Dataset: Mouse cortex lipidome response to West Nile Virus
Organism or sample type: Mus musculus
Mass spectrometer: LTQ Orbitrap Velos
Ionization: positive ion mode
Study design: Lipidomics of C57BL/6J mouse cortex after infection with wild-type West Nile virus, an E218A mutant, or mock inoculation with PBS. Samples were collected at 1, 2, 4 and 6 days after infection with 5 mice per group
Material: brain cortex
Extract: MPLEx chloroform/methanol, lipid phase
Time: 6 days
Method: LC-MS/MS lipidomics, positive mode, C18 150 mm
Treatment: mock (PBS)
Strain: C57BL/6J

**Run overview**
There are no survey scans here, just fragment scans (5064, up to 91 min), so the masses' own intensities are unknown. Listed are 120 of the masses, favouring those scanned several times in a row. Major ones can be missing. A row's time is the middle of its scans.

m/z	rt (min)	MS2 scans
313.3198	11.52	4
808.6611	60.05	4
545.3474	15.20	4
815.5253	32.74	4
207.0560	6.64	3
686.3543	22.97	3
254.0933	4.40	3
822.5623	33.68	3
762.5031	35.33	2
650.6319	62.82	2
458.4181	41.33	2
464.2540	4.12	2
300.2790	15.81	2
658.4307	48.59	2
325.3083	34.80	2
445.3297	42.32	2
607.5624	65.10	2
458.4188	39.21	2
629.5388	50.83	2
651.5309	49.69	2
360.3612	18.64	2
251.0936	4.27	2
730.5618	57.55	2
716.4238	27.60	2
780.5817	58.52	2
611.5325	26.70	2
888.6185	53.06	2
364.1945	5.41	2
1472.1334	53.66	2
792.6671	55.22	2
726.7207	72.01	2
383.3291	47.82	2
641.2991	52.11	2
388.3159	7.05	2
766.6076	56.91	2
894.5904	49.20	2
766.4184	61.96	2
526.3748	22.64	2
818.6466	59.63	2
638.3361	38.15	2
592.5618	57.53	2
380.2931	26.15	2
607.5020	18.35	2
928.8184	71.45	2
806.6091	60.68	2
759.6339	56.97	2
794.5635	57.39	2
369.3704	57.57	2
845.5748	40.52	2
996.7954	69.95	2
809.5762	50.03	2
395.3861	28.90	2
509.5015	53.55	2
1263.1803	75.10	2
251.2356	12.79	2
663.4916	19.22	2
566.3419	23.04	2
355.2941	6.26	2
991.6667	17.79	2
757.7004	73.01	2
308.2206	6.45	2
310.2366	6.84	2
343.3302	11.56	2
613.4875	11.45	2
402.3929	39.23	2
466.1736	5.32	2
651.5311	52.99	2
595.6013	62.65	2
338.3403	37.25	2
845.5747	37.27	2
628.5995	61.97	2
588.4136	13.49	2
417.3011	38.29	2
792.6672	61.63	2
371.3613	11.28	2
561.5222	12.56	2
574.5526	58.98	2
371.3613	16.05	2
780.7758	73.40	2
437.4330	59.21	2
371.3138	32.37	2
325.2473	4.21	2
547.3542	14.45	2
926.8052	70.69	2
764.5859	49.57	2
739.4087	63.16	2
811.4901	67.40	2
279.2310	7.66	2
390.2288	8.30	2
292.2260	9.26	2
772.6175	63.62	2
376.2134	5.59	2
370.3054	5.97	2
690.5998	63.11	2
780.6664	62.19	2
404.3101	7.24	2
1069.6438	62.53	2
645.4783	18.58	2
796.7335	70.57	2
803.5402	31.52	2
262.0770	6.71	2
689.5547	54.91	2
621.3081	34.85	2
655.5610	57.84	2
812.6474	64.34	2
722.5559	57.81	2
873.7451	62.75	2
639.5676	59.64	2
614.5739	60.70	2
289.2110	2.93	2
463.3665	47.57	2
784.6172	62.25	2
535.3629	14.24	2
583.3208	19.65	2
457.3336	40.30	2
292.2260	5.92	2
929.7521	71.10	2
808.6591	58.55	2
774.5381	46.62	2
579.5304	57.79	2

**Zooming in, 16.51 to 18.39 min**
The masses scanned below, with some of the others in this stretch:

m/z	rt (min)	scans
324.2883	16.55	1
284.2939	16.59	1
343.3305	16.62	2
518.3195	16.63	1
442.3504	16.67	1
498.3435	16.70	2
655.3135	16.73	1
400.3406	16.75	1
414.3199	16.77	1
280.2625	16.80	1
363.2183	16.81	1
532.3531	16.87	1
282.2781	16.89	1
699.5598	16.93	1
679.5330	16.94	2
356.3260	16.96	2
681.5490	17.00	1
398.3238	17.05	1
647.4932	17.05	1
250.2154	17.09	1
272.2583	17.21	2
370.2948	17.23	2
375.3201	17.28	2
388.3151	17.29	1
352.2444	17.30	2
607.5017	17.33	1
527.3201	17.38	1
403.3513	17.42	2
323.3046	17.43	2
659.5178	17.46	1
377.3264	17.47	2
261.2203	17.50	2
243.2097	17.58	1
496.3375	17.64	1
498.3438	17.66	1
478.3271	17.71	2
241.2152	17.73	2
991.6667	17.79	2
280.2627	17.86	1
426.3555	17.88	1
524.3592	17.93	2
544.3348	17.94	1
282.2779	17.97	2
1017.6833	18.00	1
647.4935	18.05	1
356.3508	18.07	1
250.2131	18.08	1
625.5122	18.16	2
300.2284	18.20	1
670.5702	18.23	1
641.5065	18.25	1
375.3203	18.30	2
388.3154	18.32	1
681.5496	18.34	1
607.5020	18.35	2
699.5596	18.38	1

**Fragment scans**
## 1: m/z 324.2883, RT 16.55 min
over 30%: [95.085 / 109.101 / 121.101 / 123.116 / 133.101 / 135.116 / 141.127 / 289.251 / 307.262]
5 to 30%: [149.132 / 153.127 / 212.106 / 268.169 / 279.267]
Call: Best ion formula, uncertain: C20H38NO2+. This scan alone may not settle the call. (p = 0.89).
Peak assignments:
95.085 C7H11+
109.101 C8H13+
121.101 C9H13+
123.116 C9H15+
133.101 C10H13+
135.116 C10H15+
141.127 C9H17O+
149.132 C11H17+
153.127 C10H17O+
279.267 C19H35O+
289.251 C20H33O+
307.262 C20H35O2+

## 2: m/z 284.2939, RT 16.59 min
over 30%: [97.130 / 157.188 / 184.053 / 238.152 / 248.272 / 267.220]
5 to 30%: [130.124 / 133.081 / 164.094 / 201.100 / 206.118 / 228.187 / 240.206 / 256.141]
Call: Best ion formula, uncertain: C18H38NO+.

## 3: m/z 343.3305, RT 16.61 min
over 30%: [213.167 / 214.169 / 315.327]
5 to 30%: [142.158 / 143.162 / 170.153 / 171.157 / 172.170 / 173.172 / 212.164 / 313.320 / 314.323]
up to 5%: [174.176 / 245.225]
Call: Precursor loses CH2O to 313.320. Low-mass fragments fit 172.170 C10H22NO+, 142.158 C9H20N+. No confident formula. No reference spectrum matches.

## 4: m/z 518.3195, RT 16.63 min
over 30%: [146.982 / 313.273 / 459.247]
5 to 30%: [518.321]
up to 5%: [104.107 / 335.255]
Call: Tentatively the lipid LPC 16:0 (C24H50NO7P, [M+Na]+). (p = 0.64).
Peak assignments:
146.982 C2H5NaO4P+
313.273 C19H37O3+
459.247 C21H41NaO7P+
518.321 C24H50NNaO7P+ precursor

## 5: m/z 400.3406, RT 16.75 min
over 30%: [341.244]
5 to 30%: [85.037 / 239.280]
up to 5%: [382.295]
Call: Best ion formula, uncertain: C23H46NO4+. Some main peaks are unassigned, so the spectrum may be mixed.

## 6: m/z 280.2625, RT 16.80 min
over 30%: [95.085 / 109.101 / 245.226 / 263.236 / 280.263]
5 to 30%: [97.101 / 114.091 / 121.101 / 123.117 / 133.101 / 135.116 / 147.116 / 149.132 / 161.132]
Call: Likely formula C18H33NO ([M+H]+, ion C18H34NO+). (p = 0.87). Class: Fatty Acyls.
Peak assignments:
95.085 C7H11+
97.101 C7H13+
109.101 C8H13+
114.091 C6H12NO+
121.101 C9H13+
123.117 C9H15+
133.101 C10H13+
135.116 C10H15+
147.116 C11H15+
149.132 C11H17+
245.226 C18H29+
263.236 C18H31O+
280.263 C18H34NO+ precursor

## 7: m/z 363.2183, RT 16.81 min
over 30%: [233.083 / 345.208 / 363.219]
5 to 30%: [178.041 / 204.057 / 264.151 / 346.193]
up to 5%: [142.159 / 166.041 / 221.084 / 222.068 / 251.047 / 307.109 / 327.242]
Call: Likely formula C21H31ClN2O ([M+H]+, ion C21H32ClN2O+). (p = 0.85).
Peak assignments:
142.159 C9H20N+
178.041 C10H9ClN+
204.057 C12H11ClN+
222.068 C12H13ClNO+
233.083 C13H14ClN2+
264.151 C16H23ClN+
327.242 C21H31N2O+
345.208 C21H30ClN2+
346.193 C21H29ClNO+
363.219 C21H32ClN2O+ precursor

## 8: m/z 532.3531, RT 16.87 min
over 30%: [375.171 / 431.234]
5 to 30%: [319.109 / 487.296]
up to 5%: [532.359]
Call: Precursor loses C2H7N to 487.296. Ranked ion formulas (unconfirmed): C31H51NO4P+ 0.15. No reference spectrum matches.

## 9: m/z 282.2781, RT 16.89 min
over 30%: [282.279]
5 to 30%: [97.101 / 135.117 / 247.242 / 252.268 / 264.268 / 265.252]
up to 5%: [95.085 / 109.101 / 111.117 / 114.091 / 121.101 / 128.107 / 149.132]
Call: Tentatively the lipid FA 18:1 amide (C18H35NO, [M+H]+). (p = 0.50).
Peak assignments:
95.085 C7H11+
97.101 C7H13+
109.101 C8H13+
111.117 C8H15+
114.091 C6H12NO+
121.101 C9H13+
128.107 C7H14NO+
135.117 C10H15+
149.132 C11H17+
247.242 C18H31+
252.268 C17H34N+
264.268 C18H34N+
265.252 C18H33O+
282.279 C18H36NO+ precursor

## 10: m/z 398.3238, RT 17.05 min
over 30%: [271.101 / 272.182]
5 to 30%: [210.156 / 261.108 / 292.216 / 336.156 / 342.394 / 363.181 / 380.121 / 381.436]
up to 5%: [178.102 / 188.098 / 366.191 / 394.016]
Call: Best ion formula, uncertain: C23H44NO4+. This scan alone may not settle the call. Some main peaks are unassigned, so the spectrum may be mixed.

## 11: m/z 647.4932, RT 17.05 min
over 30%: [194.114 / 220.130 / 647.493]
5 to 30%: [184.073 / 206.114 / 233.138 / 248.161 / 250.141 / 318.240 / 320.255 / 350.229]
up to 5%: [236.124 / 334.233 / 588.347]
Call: Likely formula C36H68N2O6 ([M+Na]+, ion C36H68N2NaO6+). (p = 0.76).
Peak assignments:
194.114 C9H17NNaO2+
206.114 C10H17NNaO2+
220.130 C11H19NNaO2+
233.138 C11H21O5+
248.161 C13H23NNaO2+
250.141 C12H21NNaO3+
318.240 C18H33NNaO2+
320.255 C18H35NNaO2+
334.233 C18H33NNaO3+
350.229 C18H33NNaO4+
647.493 C36H68N2NaO6+ precursor

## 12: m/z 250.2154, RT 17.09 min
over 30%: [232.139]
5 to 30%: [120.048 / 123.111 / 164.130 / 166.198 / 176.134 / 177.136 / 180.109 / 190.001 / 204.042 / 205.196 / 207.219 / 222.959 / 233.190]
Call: Precursor loses NH3 to 233.190, CH3NO to 205.196. No confident formula. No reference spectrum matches.

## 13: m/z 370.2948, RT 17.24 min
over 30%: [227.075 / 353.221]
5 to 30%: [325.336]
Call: The ion is C21H40NO4+. This scan alone may not settle the call. Some main peaks are unassigned, so the spectrum may be mixed.

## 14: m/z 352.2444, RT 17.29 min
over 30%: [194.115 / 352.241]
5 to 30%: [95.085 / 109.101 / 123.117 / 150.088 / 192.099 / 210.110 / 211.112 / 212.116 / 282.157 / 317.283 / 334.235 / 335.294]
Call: Precursor loses H2O to 334.235. Low-mass fragments fit 123.117 C9H15+, 109.101 C8H13+, 95.085 C7H11+. Ranked ion formulas (unconfirmed): C18H35NNaO4+ 0.16. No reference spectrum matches.

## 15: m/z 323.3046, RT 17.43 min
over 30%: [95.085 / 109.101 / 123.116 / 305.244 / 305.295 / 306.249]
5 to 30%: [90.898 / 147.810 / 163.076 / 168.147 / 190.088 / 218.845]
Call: The ion is C20H39N2O+. (p = 0.94).
Peak assignments:
95.085 C7H11+
109.101 C8H13+
123.116 C9H15+
305.295 C20H37N2+

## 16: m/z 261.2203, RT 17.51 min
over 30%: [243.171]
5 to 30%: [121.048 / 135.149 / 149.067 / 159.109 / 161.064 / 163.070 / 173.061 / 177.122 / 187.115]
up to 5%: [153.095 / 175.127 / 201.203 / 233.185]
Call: The ion is C18H29O+. This scan alone may not settle the call. Some main peaks are unassigned, so the spectrum may be mixed.

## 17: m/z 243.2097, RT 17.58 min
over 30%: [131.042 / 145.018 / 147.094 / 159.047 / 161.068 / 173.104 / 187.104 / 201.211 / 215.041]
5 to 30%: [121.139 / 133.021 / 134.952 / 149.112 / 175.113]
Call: The ion is C18H27+. This scan alone may not settle the call. Some main peaks are unassigned, so the spectrum may be mixed.

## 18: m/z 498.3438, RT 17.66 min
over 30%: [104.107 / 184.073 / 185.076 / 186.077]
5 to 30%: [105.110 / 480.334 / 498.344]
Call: The ion is C24H51NO7P+. (p = 0.93) Class: Glycerophospholipids. What was isolated is the M+2 isotope of that ion.

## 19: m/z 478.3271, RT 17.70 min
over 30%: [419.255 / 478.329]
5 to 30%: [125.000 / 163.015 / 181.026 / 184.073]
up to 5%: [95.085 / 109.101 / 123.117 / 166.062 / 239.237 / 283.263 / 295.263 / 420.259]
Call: Probably LPC O-16:2, C24H48NO6P, as [M+H]+. (p = 0.73).
Peak assignments:
95.085 C7H11+
109.101 C8H13+
125.000 C2H6O4P+
163.015 C5H8O4P+
181.026 C5H10O5P+
184.073 C5H15NO4P+
239.237 C16H31O+
283.263 C18H35O2+
419.255 C21H40O6P+
478.329 C24H49NO6P+ precursor

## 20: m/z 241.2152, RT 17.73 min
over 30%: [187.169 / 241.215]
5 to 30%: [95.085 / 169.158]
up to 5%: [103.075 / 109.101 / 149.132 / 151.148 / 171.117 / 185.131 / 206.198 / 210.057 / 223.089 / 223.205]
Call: The ion is C15H29O2+. (p = 0.99). Class: Fatty Acyls.
Peak assignments:
95.085 C7H11+
109.101 C8H13+
151.148 C11H19+
169.158 C11H21O+
187.169 C11H23O2+
241.215 C15H29O2+ precursor

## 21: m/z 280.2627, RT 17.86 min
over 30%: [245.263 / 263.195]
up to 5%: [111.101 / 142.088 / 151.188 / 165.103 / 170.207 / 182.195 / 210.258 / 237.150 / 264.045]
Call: Best ion formula, uncertain: C18H34NO+. This scan alone may not settle the call. Some main peaks are unassigned, so the spectrum may be mixed.

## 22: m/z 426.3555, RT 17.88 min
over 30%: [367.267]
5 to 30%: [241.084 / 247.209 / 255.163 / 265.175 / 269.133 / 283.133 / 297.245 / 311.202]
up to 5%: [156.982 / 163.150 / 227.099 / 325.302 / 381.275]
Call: The ion is C25H48NO4+. This scan alone may not settle the call.

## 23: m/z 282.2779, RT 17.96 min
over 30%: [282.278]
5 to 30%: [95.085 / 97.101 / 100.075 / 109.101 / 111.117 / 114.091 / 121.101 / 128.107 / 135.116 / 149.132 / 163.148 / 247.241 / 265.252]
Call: Tentatively the lipid FA 18:1 amide (C18H35NO, [M+H]+). (p = 0.50).
Peak assignments:
95.085 C7H11+
97.101 C7H13+
100.075 C5H10NO+
109.101 C8H13+
111.117 C8H15+
114.091 C6H12NO+
121.101 C9H13+
128.107 C7H14NO+
135.116 C10H15+
149.132 C11H17+
247.241 C18H31+
265.252 C18H33O+
282.278 C18H36NO+ precursor

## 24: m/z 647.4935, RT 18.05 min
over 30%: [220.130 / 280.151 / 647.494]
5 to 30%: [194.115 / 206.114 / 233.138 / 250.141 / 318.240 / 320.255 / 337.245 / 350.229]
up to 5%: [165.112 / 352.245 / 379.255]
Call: Likely formula C36H68N2O6 ([M+Na]+, ion C36H68N2NaO6+). (p = 0.77).
Peak assignments:
194.115 C9H17NNaO2+
206.114 C10H17NNaO2+
220.130 C11H19NNaO2+
233.138 C11H21O5+
250.141 C12H21NNaO3+
280.151 C13H23NNaO4+
318.240 C18H33NNaO2+
320.255 C18H35NNaO2+
337.245 C17H34N2NaO3+
350.229 C18H33NNaO4+
647.494 C36H68N2NaO6+ precursor

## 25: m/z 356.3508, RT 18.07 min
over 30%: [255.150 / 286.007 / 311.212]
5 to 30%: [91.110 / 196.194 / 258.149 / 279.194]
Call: The ion is C22H46NO2+.

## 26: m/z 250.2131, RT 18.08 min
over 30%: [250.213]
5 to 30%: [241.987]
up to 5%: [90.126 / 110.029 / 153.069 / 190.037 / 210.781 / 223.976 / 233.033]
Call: Best ion formula, uncertain: C14H29NNaO+. Another ion of the same compound would help confirm this.

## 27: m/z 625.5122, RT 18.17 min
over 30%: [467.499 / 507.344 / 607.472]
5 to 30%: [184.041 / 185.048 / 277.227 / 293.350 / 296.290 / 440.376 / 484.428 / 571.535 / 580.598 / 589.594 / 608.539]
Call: Best ion formula, uncertain: C36H69N2O6+. Another ion of the same compound would help confirm this. Some main peaks are unassigned, so the spectrum may be mixed.

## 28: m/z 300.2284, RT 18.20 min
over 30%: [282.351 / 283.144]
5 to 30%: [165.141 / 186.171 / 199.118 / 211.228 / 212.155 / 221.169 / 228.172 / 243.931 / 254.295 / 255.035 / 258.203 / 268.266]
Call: The ion is C18H31NNaO+. Another ion of the same compound would help confirm this.

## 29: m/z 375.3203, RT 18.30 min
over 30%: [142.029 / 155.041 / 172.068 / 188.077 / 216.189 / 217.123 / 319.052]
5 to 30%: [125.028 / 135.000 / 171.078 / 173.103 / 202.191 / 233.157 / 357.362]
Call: Low-mass fragments fit 173.103 C6H13N4O2+. No confident formula. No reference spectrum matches.

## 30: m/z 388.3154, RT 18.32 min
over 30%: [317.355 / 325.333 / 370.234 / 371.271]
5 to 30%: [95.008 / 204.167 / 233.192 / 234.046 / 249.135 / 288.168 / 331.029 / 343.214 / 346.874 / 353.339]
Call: Best ion formula, uncertain: C20H42N3O4+. This scan alone may not settle the call. Some main peaks are unassigned, so the spectrum may be mixed.

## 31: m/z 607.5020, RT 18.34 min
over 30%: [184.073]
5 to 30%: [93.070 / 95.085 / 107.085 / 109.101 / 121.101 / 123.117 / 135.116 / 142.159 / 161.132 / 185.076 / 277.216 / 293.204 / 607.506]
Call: Low-mass fragments fit 161.132 C12H17+, 142.159 C9H20N+, 135.116 C10H15+, 123.117 C9H15+, 121.101 C9H13+, 109.101 C8H13+, 107.085 C8H11+, 95.085 C7H11+, 93.070 C7H9+. No confident formula. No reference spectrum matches.

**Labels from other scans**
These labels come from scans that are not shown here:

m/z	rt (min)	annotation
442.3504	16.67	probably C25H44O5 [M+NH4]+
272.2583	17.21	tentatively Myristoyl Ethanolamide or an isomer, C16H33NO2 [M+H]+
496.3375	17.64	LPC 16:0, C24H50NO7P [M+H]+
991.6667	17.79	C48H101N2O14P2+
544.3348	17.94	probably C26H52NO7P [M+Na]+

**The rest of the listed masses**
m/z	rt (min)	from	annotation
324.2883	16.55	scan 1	tentatively C20H38NO2+
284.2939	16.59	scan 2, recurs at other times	tentatively C18H38NO+ (perhaps background, or a peak's tail)
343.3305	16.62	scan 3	unassigned
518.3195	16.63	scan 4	tentatively LPC 16:0, C24H50NO7P [M+Na]+
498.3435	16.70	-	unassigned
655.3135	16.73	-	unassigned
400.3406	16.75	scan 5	tentatively C23H46NO4+ (the spectrum may be mixed)
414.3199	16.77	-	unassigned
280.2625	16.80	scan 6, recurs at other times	probably C18H33NO [M+H]+ (perhaps background, or a peak's tail)
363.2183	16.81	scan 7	probably C21H31ClN2O [M+H]+
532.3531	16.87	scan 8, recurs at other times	unassigned (perhaps background, or a peak's tail)
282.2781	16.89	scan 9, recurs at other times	tentatively FA 18:1 amide, C18H35NO [M+H]+, usually a lab contaminant (perhaps background, or a peak's tail)
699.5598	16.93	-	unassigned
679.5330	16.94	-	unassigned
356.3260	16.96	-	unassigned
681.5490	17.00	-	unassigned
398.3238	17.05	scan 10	tentatively C23H44NO4+ (the spectrum may be mixed)
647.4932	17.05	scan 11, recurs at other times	probably C36H68N2O6 [M+Na]+ (perhaps background, or a peak's tail)
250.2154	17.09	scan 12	unassigned
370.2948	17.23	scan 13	probably C21H40NO4+ (the spectrum may be mixed)
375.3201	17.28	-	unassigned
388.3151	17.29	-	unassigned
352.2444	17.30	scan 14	unassigned
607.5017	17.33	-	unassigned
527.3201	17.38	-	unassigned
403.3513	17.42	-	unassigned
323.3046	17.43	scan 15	C20H39N2O+
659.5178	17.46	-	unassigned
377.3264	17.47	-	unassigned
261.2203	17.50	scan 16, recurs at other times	probably C18H29O+ (the spectrum may be mixed) (perhaps background, or a peak's tail)
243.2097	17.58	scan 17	probably C18H27+ (the spectrum may be mixed)
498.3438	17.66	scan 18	perhaps an isotope peak of C24H51NO7P+
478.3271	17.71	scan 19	likely LPC O-16:2, C24H48NO6P [M+H]+
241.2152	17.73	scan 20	C15H29O2+
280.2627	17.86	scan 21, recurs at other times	tentatively C18H34NO+ (the spectrum may be mixed) (perhaps background, or a peak's tail)
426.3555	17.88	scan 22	probably C25H48NO4+
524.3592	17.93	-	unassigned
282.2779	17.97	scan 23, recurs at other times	tentatively FA 18:1 amide, C18H35NO [M+H]+, usually a lab contaminant (perhaps background, or a peak's tail)
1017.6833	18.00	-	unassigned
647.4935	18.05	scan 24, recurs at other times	probably C36H68N2O6 [M+Na]+ (perhaps background, or a peak's tail)
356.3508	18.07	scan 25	probably C22H46NO2+
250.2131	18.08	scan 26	tentatively C14H29NNaO+
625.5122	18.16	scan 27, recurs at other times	tentatively C36H69N2O6+ (the spectrum may be mixed) (perhaps background, or a peak's tail)
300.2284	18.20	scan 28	probably C18H31NNaO+
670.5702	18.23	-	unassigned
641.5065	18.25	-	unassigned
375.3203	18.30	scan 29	unassigned
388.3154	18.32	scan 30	tentatively C20H42N3O4+ (the spectrum may be mixed)
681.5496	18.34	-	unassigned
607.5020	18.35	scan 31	unassigned
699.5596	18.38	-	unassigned